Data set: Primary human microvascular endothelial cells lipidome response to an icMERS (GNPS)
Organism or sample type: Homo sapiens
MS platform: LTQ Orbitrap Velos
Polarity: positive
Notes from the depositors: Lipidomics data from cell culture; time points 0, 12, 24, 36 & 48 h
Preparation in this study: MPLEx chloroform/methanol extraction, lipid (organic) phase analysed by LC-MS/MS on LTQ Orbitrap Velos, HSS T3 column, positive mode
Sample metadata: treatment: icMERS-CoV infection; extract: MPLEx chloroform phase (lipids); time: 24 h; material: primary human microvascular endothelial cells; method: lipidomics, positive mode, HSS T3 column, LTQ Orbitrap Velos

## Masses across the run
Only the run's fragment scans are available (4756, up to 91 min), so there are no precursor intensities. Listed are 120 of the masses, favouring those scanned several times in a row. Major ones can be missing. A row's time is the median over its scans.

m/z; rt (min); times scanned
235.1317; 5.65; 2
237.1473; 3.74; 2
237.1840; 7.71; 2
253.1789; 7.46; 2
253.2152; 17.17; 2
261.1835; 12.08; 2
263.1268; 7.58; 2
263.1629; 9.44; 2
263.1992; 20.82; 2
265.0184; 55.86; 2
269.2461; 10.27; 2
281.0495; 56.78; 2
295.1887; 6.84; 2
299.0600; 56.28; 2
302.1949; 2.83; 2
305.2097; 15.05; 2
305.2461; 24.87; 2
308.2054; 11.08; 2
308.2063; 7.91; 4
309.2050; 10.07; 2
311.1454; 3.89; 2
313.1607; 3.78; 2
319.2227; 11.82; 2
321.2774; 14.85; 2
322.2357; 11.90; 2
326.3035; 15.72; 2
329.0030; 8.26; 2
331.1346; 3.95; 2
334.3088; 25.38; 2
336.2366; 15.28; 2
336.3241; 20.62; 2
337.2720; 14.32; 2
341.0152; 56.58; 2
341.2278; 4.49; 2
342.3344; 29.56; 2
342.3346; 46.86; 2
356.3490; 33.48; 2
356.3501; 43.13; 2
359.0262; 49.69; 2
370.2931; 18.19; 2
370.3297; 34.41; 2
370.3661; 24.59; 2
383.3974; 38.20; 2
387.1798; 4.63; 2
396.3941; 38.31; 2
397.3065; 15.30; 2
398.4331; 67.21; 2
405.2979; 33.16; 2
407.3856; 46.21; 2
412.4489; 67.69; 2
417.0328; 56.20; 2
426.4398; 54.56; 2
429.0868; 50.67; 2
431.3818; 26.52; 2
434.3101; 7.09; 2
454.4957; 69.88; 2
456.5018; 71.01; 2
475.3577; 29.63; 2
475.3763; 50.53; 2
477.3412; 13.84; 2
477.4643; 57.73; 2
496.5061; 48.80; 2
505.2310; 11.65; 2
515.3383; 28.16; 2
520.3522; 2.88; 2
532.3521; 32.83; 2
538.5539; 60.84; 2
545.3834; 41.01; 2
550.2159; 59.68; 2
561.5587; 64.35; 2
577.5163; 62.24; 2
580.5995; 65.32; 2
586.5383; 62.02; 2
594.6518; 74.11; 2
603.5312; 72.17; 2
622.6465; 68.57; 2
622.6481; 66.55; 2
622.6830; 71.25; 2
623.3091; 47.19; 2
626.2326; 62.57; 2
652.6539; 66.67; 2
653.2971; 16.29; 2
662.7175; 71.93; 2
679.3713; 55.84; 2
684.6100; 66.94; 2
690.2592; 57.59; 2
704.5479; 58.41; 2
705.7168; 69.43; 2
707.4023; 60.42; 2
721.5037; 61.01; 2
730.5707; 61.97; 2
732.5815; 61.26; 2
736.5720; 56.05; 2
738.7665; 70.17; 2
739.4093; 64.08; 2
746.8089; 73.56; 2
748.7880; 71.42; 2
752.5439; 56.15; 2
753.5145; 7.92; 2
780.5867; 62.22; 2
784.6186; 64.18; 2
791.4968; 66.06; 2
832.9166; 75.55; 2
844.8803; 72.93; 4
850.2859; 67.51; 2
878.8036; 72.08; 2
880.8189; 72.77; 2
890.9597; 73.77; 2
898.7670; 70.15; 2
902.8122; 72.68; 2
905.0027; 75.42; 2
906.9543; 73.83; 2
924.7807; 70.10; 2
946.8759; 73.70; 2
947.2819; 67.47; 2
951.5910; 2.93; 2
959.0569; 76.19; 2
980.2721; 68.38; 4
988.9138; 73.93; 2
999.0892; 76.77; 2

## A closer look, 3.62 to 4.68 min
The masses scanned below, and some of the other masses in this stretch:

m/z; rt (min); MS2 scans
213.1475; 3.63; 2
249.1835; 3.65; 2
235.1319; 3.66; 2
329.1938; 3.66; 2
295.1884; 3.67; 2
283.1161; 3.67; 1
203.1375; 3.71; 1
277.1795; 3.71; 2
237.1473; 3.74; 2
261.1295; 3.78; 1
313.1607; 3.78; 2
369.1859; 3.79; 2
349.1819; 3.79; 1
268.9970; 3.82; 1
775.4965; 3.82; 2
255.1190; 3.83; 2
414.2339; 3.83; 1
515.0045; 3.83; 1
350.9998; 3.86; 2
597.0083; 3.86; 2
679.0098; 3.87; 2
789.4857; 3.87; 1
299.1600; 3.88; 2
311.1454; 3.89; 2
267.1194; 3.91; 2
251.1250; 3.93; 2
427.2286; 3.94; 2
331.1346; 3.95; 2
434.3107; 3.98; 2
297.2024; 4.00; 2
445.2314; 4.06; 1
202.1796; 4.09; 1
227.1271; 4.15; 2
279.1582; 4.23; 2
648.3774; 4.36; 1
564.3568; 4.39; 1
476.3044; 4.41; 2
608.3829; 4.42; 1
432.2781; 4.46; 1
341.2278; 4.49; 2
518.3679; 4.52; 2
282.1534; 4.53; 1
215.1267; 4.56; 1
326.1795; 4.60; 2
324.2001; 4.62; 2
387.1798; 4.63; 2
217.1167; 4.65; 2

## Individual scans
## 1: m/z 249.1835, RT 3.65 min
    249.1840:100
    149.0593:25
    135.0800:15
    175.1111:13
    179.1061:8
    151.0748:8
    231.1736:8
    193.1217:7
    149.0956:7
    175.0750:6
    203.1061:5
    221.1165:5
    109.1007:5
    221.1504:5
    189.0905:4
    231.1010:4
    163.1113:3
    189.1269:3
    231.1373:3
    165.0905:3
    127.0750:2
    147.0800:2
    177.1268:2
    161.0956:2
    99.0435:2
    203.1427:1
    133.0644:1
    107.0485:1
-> Composition C16H25O2+; not identified further. Confidence 1.00.
Assigned peaks:
249.1840 = precursor
231.1736 = C16H23O+
203.1427 = C14H19O+
193.1217 = C12H17O2+
189.1269 = C13H17O+
179.1061 = C11H15O2+
177.1268 = C12H17O+
175.1111 = C12H15O+
165.0905 = C10H13O2+
163.1113 = C11H15O+
161.0956 = C11H13O+
151.0748 = C9H11O2+
149.0956 = C10H13O+
149.0593 = C9H9O2+
147.0800 = C10H11O+
135.0800 = C9H11O+
133.0644 = C9H9O+
127.0750 = C7H11O2+
109.1007 = C8H13+
107.0485 = C7H7O+
99.0435 = C5H7O2+

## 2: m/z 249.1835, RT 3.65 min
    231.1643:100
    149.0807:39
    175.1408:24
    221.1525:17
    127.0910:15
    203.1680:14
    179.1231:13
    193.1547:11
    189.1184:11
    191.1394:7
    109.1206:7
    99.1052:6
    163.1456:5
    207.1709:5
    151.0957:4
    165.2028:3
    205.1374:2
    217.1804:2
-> Composition C16H25O2+; not identified further. This scan alone may not settle the call. Much of the strong signal is not assigned to this ion.

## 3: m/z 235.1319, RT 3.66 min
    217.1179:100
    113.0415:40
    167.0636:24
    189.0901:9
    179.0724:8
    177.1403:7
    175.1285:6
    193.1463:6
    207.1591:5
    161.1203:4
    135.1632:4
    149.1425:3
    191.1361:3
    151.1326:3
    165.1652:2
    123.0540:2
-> Best ion formula, uncertain: C14H19O3+.

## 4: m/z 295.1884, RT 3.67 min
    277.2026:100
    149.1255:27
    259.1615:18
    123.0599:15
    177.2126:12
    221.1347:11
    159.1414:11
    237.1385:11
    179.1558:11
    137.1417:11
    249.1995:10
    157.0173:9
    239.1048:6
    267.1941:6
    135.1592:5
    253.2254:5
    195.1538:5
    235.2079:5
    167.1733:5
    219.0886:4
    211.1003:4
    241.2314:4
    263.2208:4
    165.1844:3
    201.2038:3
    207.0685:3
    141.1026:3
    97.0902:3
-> Composition C17H27O4+; not identified further. This scan alone may not settle the call. Much of the strong signal is not assigned to this ion.

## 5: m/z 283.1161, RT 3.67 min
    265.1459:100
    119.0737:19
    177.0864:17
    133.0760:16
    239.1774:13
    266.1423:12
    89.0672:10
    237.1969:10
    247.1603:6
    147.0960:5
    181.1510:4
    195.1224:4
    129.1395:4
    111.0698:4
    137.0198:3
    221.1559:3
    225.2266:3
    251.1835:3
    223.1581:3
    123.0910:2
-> Best ion formula, uncertain: C14H19O6+. This scan alone may not settle the call. Much of the strong signal is not assigned to this ion.

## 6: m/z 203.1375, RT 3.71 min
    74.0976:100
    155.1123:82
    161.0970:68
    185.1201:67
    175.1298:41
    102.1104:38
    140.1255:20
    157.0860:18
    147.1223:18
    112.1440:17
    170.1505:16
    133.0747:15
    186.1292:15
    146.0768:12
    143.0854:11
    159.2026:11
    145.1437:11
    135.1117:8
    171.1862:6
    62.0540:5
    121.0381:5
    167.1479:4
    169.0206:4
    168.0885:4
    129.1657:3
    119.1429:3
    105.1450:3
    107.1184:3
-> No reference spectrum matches. No confident formula. By mass alone: 145.1437 C6H17N4+, 135.1117 C5H15N2O2+.

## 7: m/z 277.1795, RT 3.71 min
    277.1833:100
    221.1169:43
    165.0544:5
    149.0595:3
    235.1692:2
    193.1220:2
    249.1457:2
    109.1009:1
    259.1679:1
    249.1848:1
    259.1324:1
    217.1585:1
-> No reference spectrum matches. Candidate ion formulas, none certain: C17H25O3+ 0.76. Under C17H25O3+: fragments: 235.1692 C15H23O2+, 221.1169 C13H17O3+, 165.0544 C9H9O3+, 149.0595 C9H9O2+. Losses from the precursor: C4H8 to 221.1169.

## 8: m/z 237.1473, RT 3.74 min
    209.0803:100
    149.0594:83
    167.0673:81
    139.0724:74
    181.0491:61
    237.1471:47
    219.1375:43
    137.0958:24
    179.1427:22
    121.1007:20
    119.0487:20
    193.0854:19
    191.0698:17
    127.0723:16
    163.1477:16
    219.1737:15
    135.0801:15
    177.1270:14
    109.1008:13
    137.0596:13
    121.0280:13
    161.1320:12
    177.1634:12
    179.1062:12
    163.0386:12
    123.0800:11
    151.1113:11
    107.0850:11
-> Ion C14H21O3+, likely [M+H]+ of C14H20O3; structure open. Confidence 0.90.
Assigned peaks:
237.1471 = precursor
219.1375 = C14H19O2+
193.0854 = C11H13O3+
179.1427 = C12H19O+
179.1062 = C11H15O2+
177.1270 = C12H17O+
163.1477 = C12H19+
161.1320 = C12H17+
151.1113 = C10H15O+
149.0594 = C9H9O2+
137.0958 = C9H13O+
137.0596 = C8H9O2+
135.0801 = C9H11O+
123.0800 = C8H11O+
121.1007 = C9H13+
121.0280 = C7H5O2+
119.0487 = C8H7O+
109.1008 = C8H13+
107.0850 = C8H11+

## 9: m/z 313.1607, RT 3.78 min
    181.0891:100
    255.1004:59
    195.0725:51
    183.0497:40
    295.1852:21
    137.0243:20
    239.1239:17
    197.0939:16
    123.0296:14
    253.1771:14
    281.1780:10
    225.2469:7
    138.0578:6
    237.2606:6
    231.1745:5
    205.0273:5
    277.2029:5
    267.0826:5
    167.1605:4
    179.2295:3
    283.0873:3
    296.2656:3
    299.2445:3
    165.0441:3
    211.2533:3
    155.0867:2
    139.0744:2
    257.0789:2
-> Best ion formula, uncertain: C14H26NaO6+. This scan alone may not settle the call. Much of the strong signal is not assigned to this ion.

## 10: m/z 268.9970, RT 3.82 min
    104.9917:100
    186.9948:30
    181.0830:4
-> Likely salt cluster ion: C6H9O6Na4+. This scan alone may not settle the call. Confidence 0.95.

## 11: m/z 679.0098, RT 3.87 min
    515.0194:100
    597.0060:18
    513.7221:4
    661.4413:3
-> Likely inorganic or metal-containing ion. This scan alone may not settle the call. Confidence 0.75.

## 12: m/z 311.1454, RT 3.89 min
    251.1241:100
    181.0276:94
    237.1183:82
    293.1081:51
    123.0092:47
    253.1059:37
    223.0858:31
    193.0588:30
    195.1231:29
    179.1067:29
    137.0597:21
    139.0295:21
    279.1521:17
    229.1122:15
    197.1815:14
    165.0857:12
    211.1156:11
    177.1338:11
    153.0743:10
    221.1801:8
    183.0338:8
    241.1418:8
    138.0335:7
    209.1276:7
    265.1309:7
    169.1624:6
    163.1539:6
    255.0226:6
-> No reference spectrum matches. No confident formula. Losses from the precursor: C2H4O2 to 251.1241.

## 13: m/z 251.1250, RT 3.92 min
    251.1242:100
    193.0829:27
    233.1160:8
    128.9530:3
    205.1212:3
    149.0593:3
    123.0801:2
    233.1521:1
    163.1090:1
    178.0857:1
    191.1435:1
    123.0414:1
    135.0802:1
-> Ion C12H20NaO4+, likely [M+Na]+ of C12H20O4; structure open. Confidence 0.83.
Assigned peaks:
251.1242 = precursor
193.0829 = C9H14NaO3+
163.1090 = C9H16NaO+
149.0593 = C9H9O2+
123.0801 = C8H11O+

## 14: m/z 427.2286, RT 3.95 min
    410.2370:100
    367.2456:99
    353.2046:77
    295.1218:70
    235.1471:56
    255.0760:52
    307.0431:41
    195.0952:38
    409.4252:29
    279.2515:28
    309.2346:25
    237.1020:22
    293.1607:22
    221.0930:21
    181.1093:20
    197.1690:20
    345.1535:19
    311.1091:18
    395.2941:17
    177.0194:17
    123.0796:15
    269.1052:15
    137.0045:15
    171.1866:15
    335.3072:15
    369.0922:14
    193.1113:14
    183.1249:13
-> Composition C20H36NaO8+; not identified further. This scan alone may not settle the call. Much of the strong signal is not assigned to this ion.

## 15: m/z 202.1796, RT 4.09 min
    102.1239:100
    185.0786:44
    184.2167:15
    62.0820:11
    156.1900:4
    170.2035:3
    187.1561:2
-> Best ion formula, uncertain: C11H24NO2+. Much of the strong signal is not assigned to this ion.

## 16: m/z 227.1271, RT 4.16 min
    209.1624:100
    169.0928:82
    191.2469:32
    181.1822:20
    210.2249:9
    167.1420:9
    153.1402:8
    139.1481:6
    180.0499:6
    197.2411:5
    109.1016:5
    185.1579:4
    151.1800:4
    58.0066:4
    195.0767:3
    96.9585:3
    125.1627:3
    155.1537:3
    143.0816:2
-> Composition C12H19O4+; not identified further. This scan alone may not settle the call. Much of the strong signal is not assigned to this ion.

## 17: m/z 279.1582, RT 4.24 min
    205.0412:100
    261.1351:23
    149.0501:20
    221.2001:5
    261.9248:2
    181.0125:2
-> Best ion formula, uncertain: C16H23O4+. This scan alone may not settle the call. Much of the strong signal is not assigned to this ion.

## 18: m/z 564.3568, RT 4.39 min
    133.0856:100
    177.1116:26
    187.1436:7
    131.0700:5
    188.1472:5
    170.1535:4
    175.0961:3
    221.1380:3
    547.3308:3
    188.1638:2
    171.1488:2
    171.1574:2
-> Tentatively dodecaethylene glycol, OCCOCCOCCOCCOCCOCCOCCOCCOCCOCCOCCOCCO (C24H50O13, [M+NH4]+). Confidence 0.64. Likely class: Organooxygen compounds.
Assigned peaks:
177.1116 = C8H17O4+
170.1535 = C10H20NO+
133.0856 = C6H13O3+
131.0700 = C6H11O3+
Possible structures for C24H50O13 [M+NH4]+ (probability):
dodecaethylene glycol, OCCOCCOCCOCCOCCOCCOCCOCCOCCOCCOCCOCCO 64%
other 36%

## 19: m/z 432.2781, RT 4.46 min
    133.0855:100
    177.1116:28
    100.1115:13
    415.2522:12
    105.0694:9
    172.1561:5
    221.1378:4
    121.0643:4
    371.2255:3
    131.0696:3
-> [M+NH4]+ of C18H38O10, probably Nonaethylene glycol, OCCOCCOCCOCCOCCOCCOCCOCCOCCO. Confidence 0.76. Likely class: Organooxygen compounds.
Assigned peaks:
415.2522 = C18H39O10+
221.1378 = C10H21O5+ (piece *CCOCCOCCOCCOCCO)
177.1116 = C8H17O4+ (piece *CCOCCOCCOCCO)
133.0855 = C6H13O3+ (piece *CCOCCOCCO)
105.0694 = C8H9+
Possible structures for C18H38O10 [M+NH4]+ (probability):
Nonaethylene glycol, OCCOCCOCCOCCOCCOCCOCCOCCOCCO 76%
other 24%

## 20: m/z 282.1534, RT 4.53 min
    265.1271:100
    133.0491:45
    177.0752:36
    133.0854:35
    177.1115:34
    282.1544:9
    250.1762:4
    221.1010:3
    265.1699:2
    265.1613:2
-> Tentatively 1,3,6,9,12,15-hexaoxacycloheptadecan-2-one, O=C1OCCOCCOCCOCCOCCO1 (C11H20O7, [M+NH4]+). Confidence 0.69. Likely class: Organic carbonic acids and derivatives.
Assigned peaks:
282.1544 = precursor
265.1271 = C11H21O7+
177.1115 = C8H17O4+
177.0752 = C7H13O5+
133.0854 = C6H13O3+
133.0491 = C5H9O4+
Possible structures for C11H20O7 [M+NH4]+ (probability):
1,3,6,9,12,15-hexaoxacycloheptadecan-2-one, O=C1OCCOCCOCCOCCOCCO1 69%
1,3,6,9,12,15-hexaoxacycloheptadecan-4-one, O=C1COCCOCCOCCOCCOCO1 3%
other 28%

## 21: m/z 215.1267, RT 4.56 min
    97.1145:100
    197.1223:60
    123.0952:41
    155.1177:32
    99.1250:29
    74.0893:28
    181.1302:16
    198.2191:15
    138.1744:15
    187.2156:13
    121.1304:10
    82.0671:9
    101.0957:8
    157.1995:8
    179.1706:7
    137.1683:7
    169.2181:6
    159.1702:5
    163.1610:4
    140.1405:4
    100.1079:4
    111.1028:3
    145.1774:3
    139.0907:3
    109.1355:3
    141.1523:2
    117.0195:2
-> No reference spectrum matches. No confident formula. By mass alone: 155.1177 C8H15N2O+, 101.0957 C6H13O+.

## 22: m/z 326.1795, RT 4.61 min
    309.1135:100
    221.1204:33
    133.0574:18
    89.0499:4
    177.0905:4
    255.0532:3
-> Composition C13H28NO8+; not identified further. This scan alone may not settle the call. Much of the strong signal is not assigned to this ion.

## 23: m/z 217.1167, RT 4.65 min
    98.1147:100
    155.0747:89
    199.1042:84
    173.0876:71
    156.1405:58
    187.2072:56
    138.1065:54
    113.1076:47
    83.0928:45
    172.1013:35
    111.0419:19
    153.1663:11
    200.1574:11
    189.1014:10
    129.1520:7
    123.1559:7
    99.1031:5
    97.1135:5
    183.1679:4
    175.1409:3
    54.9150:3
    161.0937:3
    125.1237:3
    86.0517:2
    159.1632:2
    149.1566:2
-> Best ion formula, uncertain: C9H17N2O4+. This scan alone may not settle the call. Much of the strong signal is not assigned to this ion.

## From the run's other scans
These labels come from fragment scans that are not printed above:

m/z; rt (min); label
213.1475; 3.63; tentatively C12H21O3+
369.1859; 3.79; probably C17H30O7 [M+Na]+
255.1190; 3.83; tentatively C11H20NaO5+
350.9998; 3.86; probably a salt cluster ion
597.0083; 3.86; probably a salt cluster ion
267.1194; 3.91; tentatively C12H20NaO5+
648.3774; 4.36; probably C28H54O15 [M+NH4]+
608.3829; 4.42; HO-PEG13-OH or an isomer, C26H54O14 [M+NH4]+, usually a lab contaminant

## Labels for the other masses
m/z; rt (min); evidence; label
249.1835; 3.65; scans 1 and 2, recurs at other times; C16H25O2+ (perhaps background, or a peak's tail)
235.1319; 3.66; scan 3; tentatively C14H19O3+
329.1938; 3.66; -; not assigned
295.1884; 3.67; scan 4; probably C17H27O4+ (the spectrum may be mixed)
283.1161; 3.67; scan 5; tentatively C14H19O6+ (the spectrum may be mixed)
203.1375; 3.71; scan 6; not assigned
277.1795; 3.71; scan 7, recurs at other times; not assigned (perhaps background, or a peak's tail)
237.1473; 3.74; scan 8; probably C14H20O3 [M+H]+
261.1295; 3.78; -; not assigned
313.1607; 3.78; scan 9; tentatively C14H26NaO6+ (the spectrum may be mixed)
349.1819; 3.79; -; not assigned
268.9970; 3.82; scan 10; probably a salt cluster ion
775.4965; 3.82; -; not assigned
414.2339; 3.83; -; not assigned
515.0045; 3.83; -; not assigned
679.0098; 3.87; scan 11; probably an inorganic or metal-containing ion
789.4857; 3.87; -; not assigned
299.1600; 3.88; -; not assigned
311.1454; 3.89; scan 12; not assigned
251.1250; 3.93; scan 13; probably C12H20O4 [M+Na]+
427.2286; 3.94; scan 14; probably C20H36NaO8+ (the spectrum may be mixed)
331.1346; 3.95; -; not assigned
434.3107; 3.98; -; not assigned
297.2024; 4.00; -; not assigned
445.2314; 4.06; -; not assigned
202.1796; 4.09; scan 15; tentatively C11H24NO2+ (the spectrum may be mixed)
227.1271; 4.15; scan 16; probably C12H19O4+ (the spectrum may be mixed)
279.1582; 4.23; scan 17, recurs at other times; tentatively C16H23O4+ (the spectrum may be mixed) (perhaps background, or a peak's tail)
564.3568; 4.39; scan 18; tentatively dodecaethylene glycol, C24H50O13 [M+NH4]+, usually a lab contaminant
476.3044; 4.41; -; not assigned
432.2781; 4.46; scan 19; likely Nonaethylene glycol, C18H38O10 [M+NH4]+, usually a lab contaminant
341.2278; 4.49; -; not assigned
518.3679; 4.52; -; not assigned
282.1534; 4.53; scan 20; tentatively 1,3,6,9,12,15-hexaoxacycloheptadecan-2-one, C11H20O7 [M+NH4]+, usually a lab contaminant
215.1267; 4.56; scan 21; not assigned
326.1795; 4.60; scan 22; probably C13H28NO8+ (the spectrum may be mixed)
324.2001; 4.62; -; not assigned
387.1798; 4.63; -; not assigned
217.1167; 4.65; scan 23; tentatively C9H17N2O4+ (the spectrum may be mixed)